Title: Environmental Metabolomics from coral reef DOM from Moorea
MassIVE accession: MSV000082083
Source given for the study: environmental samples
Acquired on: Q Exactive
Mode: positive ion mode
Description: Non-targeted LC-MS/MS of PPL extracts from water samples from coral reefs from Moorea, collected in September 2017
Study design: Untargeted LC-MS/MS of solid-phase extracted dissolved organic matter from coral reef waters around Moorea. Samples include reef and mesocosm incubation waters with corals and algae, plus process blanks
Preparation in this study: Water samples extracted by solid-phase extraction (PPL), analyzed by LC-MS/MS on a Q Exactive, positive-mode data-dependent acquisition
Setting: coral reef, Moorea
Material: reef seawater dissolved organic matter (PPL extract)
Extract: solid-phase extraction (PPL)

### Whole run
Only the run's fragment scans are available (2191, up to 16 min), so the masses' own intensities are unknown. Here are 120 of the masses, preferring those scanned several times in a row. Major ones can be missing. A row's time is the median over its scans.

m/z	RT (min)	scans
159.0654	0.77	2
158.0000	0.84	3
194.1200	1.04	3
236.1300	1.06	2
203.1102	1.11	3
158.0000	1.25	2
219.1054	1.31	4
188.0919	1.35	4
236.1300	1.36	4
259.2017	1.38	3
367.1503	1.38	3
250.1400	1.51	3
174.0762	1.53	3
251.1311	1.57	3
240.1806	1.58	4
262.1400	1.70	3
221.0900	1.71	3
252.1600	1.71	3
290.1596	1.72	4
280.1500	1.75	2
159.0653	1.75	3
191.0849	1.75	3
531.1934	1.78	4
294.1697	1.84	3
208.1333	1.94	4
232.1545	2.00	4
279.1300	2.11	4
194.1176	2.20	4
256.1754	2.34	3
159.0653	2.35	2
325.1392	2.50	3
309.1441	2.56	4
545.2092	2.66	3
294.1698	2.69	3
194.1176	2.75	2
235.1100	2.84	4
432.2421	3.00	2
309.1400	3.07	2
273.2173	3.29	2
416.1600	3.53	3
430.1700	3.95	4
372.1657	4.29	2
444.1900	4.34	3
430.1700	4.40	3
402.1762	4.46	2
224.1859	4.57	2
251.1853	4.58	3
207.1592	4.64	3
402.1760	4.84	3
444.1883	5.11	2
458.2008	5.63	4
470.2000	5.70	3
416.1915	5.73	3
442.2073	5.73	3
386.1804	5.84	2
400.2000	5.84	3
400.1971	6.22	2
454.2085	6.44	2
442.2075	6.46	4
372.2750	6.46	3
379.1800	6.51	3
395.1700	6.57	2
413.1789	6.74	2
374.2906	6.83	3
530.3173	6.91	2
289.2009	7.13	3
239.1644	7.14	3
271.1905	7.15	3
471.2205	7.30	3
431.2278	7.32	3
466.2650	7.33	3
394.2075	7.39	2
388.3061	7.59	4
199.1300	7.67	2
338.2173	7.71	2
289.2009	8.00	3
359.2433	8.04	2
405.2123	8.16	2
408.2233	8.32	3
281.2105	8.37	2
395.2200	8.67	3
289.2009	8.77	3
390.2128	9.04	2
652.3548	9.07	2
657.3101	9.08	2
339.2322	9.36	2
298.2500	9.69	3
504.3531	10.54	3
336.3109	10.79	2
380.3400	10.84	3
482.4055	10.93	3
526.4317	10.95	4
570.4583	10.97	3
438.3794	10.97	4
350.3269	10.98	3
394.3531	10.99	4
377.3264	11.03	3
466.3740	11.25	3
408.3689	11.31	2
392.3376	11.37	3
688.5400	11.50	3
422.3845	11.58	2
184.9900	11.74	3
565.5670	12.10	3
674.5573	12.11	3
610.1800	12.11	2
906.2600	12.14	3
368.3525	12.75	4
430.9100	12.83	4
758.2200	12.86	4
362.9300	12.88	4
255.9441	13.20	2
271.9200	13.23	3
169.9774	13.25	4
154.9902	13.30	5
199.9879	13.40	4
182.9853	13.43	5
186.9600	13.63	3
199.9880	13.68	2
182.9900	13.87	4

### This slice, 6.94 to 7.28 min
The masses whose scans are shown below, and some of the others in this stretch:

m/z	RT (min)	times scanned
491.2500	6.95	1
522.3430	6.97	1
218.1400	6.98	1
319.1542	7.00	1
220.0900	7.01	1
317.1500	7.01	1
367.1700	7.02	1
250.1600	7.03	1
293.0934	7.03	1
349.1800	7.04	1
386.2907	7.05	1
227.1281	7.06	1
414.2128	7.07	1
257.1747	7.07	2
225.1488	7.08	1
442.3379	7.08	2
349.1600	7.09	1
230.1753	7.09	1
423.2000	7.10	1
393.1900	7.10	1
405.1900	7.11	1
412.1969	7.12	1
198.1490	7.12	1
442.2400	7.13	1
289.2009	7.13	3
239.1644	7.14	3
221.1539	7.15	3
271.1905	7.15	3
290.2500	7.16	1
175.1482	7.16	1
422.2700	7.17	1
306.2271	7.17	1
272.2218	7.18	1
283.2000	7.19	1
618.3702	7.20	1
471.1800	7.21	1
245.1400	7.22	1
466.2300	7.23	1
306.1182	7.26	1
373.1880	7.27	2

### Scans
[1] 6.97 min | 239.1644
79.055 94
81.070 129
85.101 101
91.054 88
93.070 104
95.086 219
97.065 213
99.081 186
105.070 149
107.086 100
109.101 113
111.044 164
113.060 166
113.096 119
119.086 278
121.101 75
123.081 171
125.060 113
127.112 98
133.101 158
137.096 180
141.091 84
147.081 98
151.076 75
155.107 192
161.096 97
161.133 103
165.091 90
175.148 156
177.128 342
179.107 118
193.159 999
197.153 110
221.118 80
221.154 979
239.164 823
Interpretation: Composition C14H23O3+; not identified further. Confidence 1.00.
Peak formulas, by exact mass: 239.164 C14H23O3+ (precursor); 221.154 C14H21O2+; 197.153 C12H21O2+; 193.159 C13H21O+; 179.107 C11H15O2+; 177.128 C12H17O+; 175.148 C13H19+; 165.091 C10H13O2+; 161.133 C12H17+; 161.096 C11H13O+; 155.107 C9H15O2+; 151.076 C9H11O2+; 141.091 C8H13O2+; 137.096 C9H13O+; 133.101 C10H13+; 127.112 C8H15O+; 125.060 C7H9O2+; 123.081 C8H11O+; 121.101 C9H13+; 119.086 C9H11+; 113.096 C7H13O+; 113.060 C6H9O2+; 111.044 C6H7O2+; 109.101 C8H13+; 107.086 C8H11+; 105.070 C8H9+; 99.081 C6H11O+; 97.065 C6H9O+; 95.086 C7H11+; 93.070 C7H9+; 91.054 C7H7+; 85.101 C6H13+; 81.070 C6H9+; 79.055 C6H7+

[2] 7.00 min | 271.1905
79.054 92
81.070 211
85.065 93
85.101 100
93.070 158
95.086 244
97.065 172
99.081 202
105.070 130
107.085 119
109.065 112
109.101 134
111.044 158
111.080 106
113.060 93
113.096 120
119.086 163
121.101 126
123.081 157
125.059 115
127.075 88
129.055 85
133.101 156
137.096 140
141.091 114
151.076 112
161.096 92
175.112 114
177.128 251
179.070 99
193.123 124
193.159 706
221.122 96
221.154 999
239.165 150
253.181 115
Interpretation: Ion C15H27O4+, likely [M+H]+ of C15H26O4; structure open. Confidence 0.83.
Peak formulas, by exact mass: 239.165 C14H23O3+; 221.154 C14H21O2+; 193.159 C13H21O+; 193.123 C12H17O2+; 177.128 C12H17O+; 175.112 C12H15O+; 141.091 C8H13O2+; 137.096 C9H13O+; 133.101 C10H13+; 129.055 C6H9O3+; 127.075 C7H11O2+; 125.059 C7H9O2+; 123.081 C8H11O+; 121.101 C9H13+; 119.086 C9H11+; 113.096 C7H13O+; 113.060 C6H9O2+; 111.080 C7H11O+; 111.044 C6H7O2+; 109.101 C8H13+; 109.065 C7H9O+; 107.085 C8H11+; 105.070 C8H9+; 99.081 C6H11O+; 97.065 C6H9O+; 95.086 C7H11+; 93.070 C7H9+; 85.101 C6H13+; 85.065 C5H9O+; 81.070 C6H9+; 79.054 C6H7+

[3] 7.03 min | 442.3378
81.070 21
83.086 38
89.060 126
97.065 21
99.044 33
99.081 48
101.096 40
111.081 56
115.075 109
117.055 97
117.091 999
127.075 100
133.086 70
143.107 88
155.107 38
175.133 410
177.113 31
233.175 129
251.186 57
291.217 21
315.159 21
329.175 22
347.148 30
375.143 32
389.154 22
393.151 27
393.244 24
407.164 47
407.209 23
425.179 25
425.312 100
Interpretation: [M+NH4]+ of C21H44O8, probably PPG (7), CC(O)COC(C)COC(C)COC(C)COC(C)COC(C)COC(C)CO. Confidence 0.72. Likely class: Organooxygen compounds.
Peak formulas, by exact mass: 425.312 C21H45O8+; 251.186 C12H27O5+; 233.175 C12H25O4+; 175.133 C9H19O3+; 143.107 C8H15O2+; 133.086 C6H13O3+; 127.075 C7H11O2+; 117.091 C6H13O2+; 117.055 C5H9O3+; 115.075 C6H11O2+; 111.081 C7H11O+; 99.081 C6H11O+; 89.060 C4H9O2+ from *COC(C)CO
Ranked candidates for C21H44O8 [M+NH4]+: 72% PPG (7), CC(O)COC(C)COC(C)COC(C)COC(C)COC(C)COC(C)CO; 4% CC(O)COCC(C)OCC(C)OCC(C)OCC(C)OCC(C)OCC(C)O; 24% not listed

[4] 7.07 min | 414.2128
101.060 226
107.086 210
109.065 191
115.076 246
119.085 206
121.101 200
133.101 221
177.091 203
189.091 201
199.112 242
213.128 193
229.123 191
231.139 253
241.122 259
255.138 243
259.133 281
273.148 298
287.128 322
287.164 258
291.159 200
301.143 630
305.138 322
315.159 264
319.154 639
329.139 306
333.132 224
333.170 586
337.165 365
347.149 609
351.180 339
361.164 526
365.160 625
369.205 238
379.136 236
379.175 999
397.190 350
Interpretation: Ion C20H32NO8+, likely [M+NH4]+ of C20H28O8; structure open. Confidence 0.94.
Peak formulas, by exact mass: 379.175 C20H27O7+; 365.160 C19H25O7+; 361.164 C20H25O6+; 351.180 C19H27O6+; 347.149 C19H23O6+; 337.165 C18H25O6+; 333.170 C19H25O5+; 329.139 C19H21O5+; 319.154 C18H23O5+; 315.159 C19H23O4+; 305.138 C17H21O5+; 301.143 C18H21O4+; 291.159 C17H23O4+; 287.164 C18H23O3+; 287.128 C17H19O4+; 273.148 C17H21O3+; 255.138 C17H19O2+; 231.139 C15H19O2+; 213.128 C15H17O+; 199.112 C14H15O+; 189.091 C12H13O2+; 177.091 C11H13O2+; 133.101 C10H13+; 121.101 C9H13+; 119.085 C9H11+; 115.076 C6H11O2+; 109.065 C7H9O+; 107.086 C8H11+; 101.060 C5H9O2+

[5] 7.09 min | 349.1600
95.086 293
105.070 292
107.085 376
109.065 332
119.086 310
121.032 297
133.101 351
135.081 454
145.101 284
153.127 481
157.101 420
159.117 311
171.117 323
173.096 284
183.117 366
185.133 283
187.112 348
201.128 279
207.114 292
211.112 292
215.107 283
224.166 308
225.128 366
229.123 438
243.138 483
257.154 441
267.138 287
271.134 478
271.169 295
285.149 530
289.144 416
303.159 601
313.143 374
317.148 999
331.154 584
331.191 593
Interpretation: Reads as calcium adduct ion (CaC14H31NO4S+). Confidence 0.53.

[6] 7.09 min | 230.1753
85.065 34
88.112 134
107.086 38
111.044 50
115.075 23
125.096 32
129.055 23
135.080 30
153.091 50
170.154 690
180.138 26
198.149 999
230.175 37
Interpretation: Ion C12H24NO3+, likely [M+H]+ of C12H23NO3; structure open. Confidence 1.00. Likely class: Fatty Acyls.
Peak formulas, by exact mass: 230.175 C12H24NO3+ (precursor); 198.149 C11H20NO2+; 170.154 C10H20NO+; 153.091 C9H13O2+; 111.044 C6H7O2+; 88.112 C5H14N+

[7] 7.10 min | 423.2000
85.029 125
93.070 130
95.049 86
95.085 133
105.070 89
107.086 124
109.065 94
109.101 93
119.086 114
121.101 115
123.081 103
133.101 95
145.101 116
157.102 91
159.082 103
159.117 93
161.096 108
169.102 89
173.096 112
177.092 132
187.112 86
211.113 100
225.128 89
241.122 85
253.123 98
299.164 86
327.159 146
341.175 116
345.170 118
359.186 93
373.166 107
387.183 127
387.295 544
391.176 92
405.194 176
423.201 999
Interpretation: Ion C22H31O8+, likely [M+H]+ of C22H30O8; structure open. This scan alone may not settle the call. Confidence 0.75.
Peak formulas, by exact mass: 423.201 C22H31O8+ (precursor); 391.176 C21H27O7+; 359.186 C21H27O5+; 345.170 C20H25O5+; 341.175 C21H25O4+; 327.159 C20H23O4+; 299.164 C19H23O3+; 241.122 C16H17O2+; 225.128 C16H17O+; 187.112 C13H15O+; 177.092 C11H13O2+; 173.096 C12H13O+; 169.102 C13H13+; 161.096 C11H13O+; 159.117 C12H15+; 157.102 C12H13+; 145.101 C11H13+; 133.101 C10H13+; 123.081 C8H11O+; 121.101 C9H13+; 119.086 C9H11+; 109.101 C8H13+; 109.065 C7H9O+; 107.086 C8H11+; 105.070 C8H9+; 95.085 C7H11+; 95.049 C6H7O+; 93.070 C7H9+; 85.029 C4H5O2+

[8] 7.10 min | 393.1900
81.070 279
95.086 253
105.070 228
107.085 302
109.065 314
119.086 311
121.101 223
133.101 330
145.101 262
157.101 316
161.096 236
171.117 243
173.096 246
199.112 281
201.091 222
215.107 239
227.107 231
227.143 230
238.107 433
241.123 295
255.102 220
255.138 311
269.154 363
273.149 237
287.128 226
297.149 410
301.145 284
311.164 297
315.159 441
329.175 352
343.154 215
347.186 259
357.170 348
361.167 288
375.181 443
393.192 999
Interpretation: Ion C21H29O7+, likely [M+H]+ of C21H28O7; structure open. Confidence 0.74.
Peak formulas, by exact mass: 393.192 C21H29O7+ (precursor); 375.181 C21H27O6+; 357.170 C21H25O5+; 347.186 C20H27O5+; 343.154 C20H23O5+; 329.175 C20H25O4+; 315.159 C19H23O4+; 311.164 C20H23O3+; 301.145 C18H21O4+; 297.149 C19H21O3+; 287.128 C17H19O4+; 273.149 C17H21O3+; 269.154 C18H21O2+; 255.138 C17H19O2+; 241.123 C16H17O2+; 227.143 C16H19O+; 227.107 C15H15O2+; 215.107 C14H15O2+; 201.091 C13H13O2+; 199.112 C14H15O+; 173.096 C12H13O+; 171.117 C13H15+; 161.096 C11H13O+; 157.101 C12H13+; 145.101 C11H13+; 133.101 C10H13+; 121.101 C9H13+; 119.086 C9H11+; 109.065 C7H9O+; 107.085 C8H11+; 105.070 C8H9+; 95.086 C7H11+; 81.070 C6H9+

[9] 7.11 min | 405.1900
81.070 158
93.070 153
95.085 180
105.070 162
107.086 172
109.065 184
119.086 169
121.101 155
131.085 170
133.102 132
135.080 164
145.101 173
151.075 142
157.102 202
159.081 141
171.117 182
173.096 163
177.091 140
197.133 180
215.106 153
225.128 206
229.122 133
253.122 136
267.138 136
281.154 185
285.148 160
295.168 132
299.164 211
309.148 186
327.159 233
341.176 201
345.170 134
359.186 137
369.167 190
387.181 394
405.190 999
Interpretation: Elutes with scan 7, and the two masses fit one molecule, C22H30O8, as [M+H]+ there and [M+H-H2O]+ here. So this ion is probably C22H29O7+.
Peak formulas, by exact mass: 405.190 C22H29O7+ (precursor); 387.181 C22H27O6+; 359.186 C21H27O5+; 345.170 C20H25O5+; 341.176 C21H25O4+; 327.159 C20H23O4+; 309.148 C20H21O3+; 299.164 C19H23O3+; 285.148 C18H21O3+; 281.154 C19H21O2+; 267.138 C18H19O2+; 253.122 C17H17O2+; 229.122 C15H17O2+; 225.128 C16H17O+; 215.106 C14H15O2+; 197.133 C15H17+; 177.091 C11H13O2+; 173.096 C12H13O+; 171.117 C13H15+; 159.081 C11H11O+; 157.102 C12H13+; 151.075 C9H11O2+; 145.101 C11H13+; 135.080 C9H11O+; 133.102 C10H13+; 131.085 C10H11+; 121.101 C9H13+; 119.086 C9H11+; 109.065 C7H9O+; 107.086 C8H11+; 105.070 C8H9+; 95.085 C7H11+; 93.070 C7H9+; 81.070 C6H9+
Ranked candidates for C22H28O7 [M+H]+: 13% C=C1C(=O)C23CC1CCC2C12COC(O)C1C(C)(C)C(OC(C)=O)CC2OC3=O; 5% C=C1C(=O)C23CC1CC(OC(C)=O)C2C12COC(O)C1C(C)(C)CCC2OC3=O; 82% not listed

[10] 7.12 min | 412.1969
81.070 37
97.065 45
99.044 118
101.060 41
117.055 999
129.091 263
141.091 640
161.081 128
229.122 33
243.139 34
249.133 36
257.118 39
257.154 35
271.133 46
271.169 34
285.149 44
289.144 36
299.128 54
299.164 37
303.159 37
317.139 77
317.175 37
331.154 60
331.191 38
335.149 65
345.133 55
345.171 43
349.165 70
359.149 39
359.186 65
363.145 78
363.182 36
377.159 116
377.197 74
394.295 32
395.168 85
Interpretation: Ion C20H30NO8+, likely [M+NH4]+ of C20H26O8; structure open. Confidence 0.98.
Peak formulas, by exact mass: 377.159 C20H25O7+; 363.145 C19H23O7+; 349.165 C19H25O6+; 345.133 C19H21O6+; 335.149 C18H23O6+; 331.154 C19H23O5+; 317.139 C18H21O5+; 299.128 C18H19O4+; 285.149 C18H21O3+; 271.133 C17H19O3+; 161.081 C7H13O4+; 141.091 C8H13O2+; 129.091 C7H13O2+; 117.055 C5H9O3+; 101.060 C5H9O2+; 99.044 C5H7O2+; 97.065 C6H9O+

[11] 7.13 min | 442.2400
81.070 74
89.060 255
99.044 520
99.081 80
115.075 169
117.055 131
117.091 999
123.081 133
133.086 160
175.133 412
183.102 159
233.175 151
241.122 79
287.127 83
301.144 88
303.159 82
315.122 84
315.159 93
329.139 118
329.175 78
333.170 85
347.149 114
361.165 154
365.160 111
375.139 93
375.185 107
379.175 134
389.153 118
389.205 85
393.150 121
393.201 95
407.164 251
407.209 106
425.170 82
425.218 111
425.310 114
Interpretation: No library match. Formula: undetermined. By mass alone: 133.086 C6H13O3+, 123.081 C8H11O+, 117.091 C6H13O2+, 117.055 C5H9O3+, 115.075 C6H11O2+, 99.081 C6H11O+, 99.044 C5H7O2+, 89.060 C4H9O2+, 81.070 C6H9+. Commonly read as 133.086 (polyethylene glycol unit), 89.060 (polyethylene glycol unit), though other structures fit.

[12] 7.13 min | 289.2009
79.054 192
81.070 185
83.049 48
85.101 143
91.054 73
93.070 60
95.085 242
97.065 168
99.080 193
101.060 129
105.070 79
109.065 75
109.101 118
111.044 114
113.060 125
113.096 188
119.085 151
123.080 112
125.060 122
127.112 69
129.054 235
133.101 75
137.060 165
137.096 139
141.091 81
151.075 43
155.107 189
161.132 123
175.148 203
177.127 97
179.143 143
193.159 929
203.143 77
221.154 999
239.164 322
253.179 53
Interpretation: Ion C15H29O5+, likely [M+H]+ of C15H28O5; structure open. Confidence 1.00.
Peak formulas, by exact mass: 253.179 C15H25O3+; 239.164 C14H23O3+; 221.154 C14H21O2+; 203.143 C14H19O+; 193.159 C13H21O+; 179.143 C12H19O+; 177.127 C12H17O+; 175.148 C13H19+; 161.132 C12H17+; 155.107 C9H15O2+; 151.075 C9H11O2+; 141.091 C8H13O2+; 137.096 C9H13O+; 137.060 C8H9O2+; 133.101 C10H13+; 129.054 C6H9O3+; 127.112 C8H15O+; 125.060 C7H9O2+; 123.080 C8H11O+; 119.085 C9H11+; 113.096 C7H13O+; 113.060 C6H9O2+; 111.044 C6H7O2+; 109.101 C8H13+; 109.065 C7H9O+; 105.070 C8H9+; 101.060 C5H9O2+; 99.080 C6H11O+; 97.065 C6H9O+; 95.085 C7H11+; 93.070 C7H9+; 91.054 C7H7+; 85.101 C6H13+; 83.049 C5H7O+; 81.070 C6H9+; 79.054 C6H7+

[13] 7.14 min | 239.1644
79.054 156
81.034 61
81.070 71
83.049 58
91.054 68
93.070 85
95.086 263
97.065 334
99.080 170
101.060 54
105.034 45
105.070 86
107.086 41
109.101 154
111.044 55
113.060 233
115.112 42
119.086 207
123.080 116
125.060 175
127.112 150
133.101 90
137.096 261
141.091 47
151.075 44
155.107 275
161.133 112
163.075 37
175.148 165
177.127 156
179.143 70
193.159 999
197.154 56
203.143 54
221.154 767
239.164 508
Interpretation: Composition C14H23O3+; not identified further. Confidence 1.00.
Peak formulas, by exact mass: 239.164 C14H23O3+ (precursor); 221.154 C14H21O2+; 203.143 C14H19O+; 197.154 C12H21O2+; 193.159 C13H21O+; 179.143 C12H19O+; 177.127 C12H17O+; 175.148 C13H19+; 161.133 C12H17+; 155.107 C9H15O2+; 151.075 C9H11O2+; 141.091 C8H13O2+; 137.096 C9H13O+; 133.101 C10H13+; 127.112 C8H15O+; 125.060 C7H9O2+; 123.080 C8H11O+; 119.086 C9H11+; 115.112 C7H15O+; 113.060 C6H9O2+; 111.044 C6H7O2+; 109.101 C8H13+; 107.086 C8H11+; 105.070 C8H9+; 105.034 C7H5O+; 101.060 C5H9O2+; 99.080 C6H11O+; 97.065 C6H9O+; 95.086 C7H11+; 93.070 C7H9+; 91.054 C7H7+; 83.049 C5H7O+; 81.070 C6H9+; 81.034 C5H5O+; 79.054 C6H7+

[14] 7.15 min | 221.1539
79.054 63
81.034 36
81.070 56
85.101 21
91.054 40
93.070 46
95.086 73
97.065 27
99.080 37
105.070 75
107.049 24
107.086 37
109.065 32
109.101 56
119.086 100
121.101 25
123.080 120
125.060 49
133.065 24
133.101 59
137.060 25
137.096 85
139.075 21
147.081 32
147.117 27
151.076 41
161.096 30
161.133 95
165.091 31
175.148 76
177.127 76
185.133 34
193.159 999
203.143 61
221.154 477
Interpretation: Composition C14H21O2+; not identified further. Confidence 1.00.
Peak formulas, by exact mass: 221.154 C14H21O2+ (precursor); 203.143 C14H19O+; 193.159 C13H21O+; 177.127 C12H17O+; 175.148 C13H19+; 161.133 C12H17+; 151.076 C9H11O2+; 137.096 C9H13O+; 133.101 C10H13+; 125.060 C7H9O2+; 123.080 C8H11O+; 119.086 C9H11+; 109.101 C8H13+; 105.070 C8H9+; 95.086 C7H11+; 93.070 C7H9+; 91.054 C7H7+; 81.070 C6H9+; 79.054 C6H7+

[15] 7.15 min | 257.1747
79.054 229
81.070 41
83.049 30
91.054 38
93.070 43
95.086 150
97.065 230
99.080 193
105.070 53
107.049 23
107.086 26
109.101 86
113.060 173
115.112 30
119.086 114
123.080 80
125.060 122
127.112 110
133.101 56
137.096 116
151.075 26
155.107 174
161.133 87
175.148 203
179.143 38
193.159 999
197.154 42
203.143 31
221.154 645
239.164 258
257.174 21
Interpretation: Composition C14H25O4+; not identified further. Confidence 1.00.
Peak formulas, by exact mass: 257.174 C14H25O4+ (precursor); 239.164 C14H23O3+; 221.154 C14H21O2+; 197.154 C12H21O2+; 193.159 C13H21O+; 175.148 C13H19+; 161.133 C12H17+; 155.107 C9H15O2+; 137.096 C9H13O+; 133.101 C10H13+; 127.112 C8H15O+; 125.060 C7H9O2+; 123.080 C8H11O+; 119.086 C9H11+; 113.060 C6H9O2+; 109.101 C8H13+; 105.070 C8H9+; 99.080 C6H11O+; 97.065 C6H9O+; 95.086 C7H11+; 93.070 C7H9+; 81.070 C6H9+; 79.054 C6H7+

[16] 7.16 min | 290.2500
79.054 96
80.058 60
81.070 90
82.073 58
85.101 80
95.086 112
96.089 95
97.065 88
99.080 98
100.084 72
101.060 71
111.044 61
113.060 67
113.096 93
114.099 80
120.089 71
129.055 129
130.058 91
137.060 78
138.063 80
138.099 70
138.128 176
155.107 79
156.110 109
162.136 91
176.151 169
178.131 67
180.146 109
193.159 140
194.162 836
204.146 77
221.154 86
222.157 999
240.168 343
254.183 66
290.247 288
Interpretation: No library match. Formula: undetermined. By mass alone: 85.101 C6H13+, 81.070 C6H9+, 79.054 C6H7+.

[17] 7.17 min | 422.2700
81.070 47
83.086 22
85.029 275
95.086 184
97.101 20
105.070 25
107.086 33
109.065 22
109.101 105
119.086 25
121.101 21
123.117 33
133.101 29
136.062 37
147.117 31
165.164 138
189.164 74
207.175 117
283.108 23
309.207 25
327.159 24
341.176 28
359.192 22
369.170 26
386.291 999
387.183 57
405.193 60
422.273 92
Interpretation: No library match. Formula: undetermined. By mass alone: 165.164 C12H21+, 109.101 C8H13+, 95.086 C7H11+, 85.029 C4H5O2+.

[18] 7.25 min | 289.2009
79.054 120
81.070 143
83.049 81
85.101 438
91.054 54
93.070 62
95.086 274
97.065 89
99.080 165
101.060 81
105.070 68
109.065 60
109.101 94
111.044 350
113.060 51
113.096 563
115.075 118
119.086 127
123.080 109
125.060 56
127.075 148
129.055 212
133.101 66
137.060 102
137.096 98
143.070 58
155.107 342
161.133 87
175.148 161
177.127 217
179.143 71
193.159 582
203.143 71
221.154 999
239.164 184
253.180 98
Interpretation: Ion C15H29O5+, likely [M+H]+ of C15H28O5; structure open. Confidence 1.00.
Peak formulas, by exact mass: 253.180 C15H25O3+; 239.164 C14H23O3+; 221.154 C14H21O2+; 203.143 C14H19O+; 193.159 C13H21O+; 179.143 C12H19O+; 177.127 C12H17O+; 175.148 C13H19+; 161.133 C12H17+; 155.107 C9H15O2+; 143.070 C7H11O3+; 137.096 C9H13O+; 137.060 C8H9O2+; 133.101 C10H13+; 129.055 C6H9O3+; 127.075 C7H11O2+; 125.060 C7H9O2+; 123.080 C8H11O+; 119.086 C9H11+; 115.075 C6H11O2+; 113.096 C7H13O+; 113.060 C6H9O2+; 111.044 C6H7O2+; 109.101 C8H13+; 109.065 C7H9O+; 105.070 C8H9+; 101.060 C5H9O2+; 99.080 C6H11O+; 97.065 C6H9O+; 95.086 C7H11+; 93.070 C7H9+; 91.054 C7H7+; 85.101 C6H13+; 83.049 C5H7O+; 81.070 C6H9+; 79.054 C6H7+

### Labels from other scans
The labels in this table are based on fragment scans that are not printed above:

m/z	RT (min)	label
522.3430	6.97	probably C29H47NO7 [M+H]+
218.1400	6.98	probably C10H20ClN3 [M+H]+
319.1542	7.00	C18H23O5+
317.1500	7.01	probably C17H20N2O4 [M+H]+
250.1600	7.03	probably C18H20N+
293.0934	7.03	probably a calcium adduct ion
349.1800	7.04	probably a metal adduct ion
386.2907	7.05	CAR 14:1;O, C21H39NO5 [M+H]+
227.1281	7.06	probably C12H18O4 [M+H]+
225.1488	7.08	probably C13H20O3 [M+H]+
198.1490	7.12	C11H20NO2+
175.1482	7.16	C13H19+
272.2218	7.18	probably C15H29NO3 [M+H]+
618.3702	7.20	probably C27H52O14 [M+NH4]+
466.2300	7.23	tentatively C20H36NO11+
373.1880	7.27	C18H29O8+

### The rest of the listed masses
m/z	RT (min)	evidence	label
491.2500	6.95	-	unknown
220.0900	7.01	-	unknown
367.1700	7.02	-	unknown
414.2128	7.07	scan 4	probably C20H28O8 [M+NH4]+
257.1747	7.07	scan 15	C14H25O4+
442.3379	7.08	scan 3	likely PPG (7), C21H44O8 [M+NH4]+, usually a lab contaminant
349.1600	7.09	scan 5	probably a calcium adduct ion
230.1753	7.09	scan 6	probably C12H23NO3 [M+H]+
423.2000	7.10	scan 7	probably C22H30O8 [M+H]+
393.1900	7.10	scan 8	probably C21H28O7 [M+H]+
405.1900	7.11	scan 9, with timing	probably [M+H-H2O]+ of the molecule that gives 423.2000 (C22H30O8)
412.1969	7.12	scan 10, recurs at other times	probably C20H26O8 [M+NH4]+ (perhaps background, or a peak's tail)
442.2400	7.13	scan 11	unknown
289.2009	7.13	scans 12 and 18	probably C15H28O5 [M+H]+
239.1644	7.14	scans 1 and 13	C14H23O3+
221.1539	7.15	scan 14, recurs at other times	C14H21O2+ (perhaps background, or a peak's tail)
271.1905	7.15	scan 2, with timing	probably [M+H-H2O]+ of the molecule that gives 289.2009 (C15H28O5)
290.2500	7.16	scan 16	unknown
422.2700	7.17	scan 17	unknown
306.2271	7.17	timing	probably [M+NH4]+ of the molecule that gives 289.2009 (C15H28O5)
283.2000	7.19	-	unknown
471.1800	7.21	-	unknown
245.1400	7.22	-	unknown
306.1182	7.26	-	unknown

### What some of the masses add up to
- At 7.10 min, 2 masses probably come from one molecule, C22H30O8: 423.2000 [M+H]+ and 405.1900 [M+H-H2O]+.
- At 7.13 min, 3 masses probably come from one molecule, C15H28O5: 289.2009 [M+H]+, 306.2271 [M+NH4]+ and 271.1905 [M+H-H2O]+.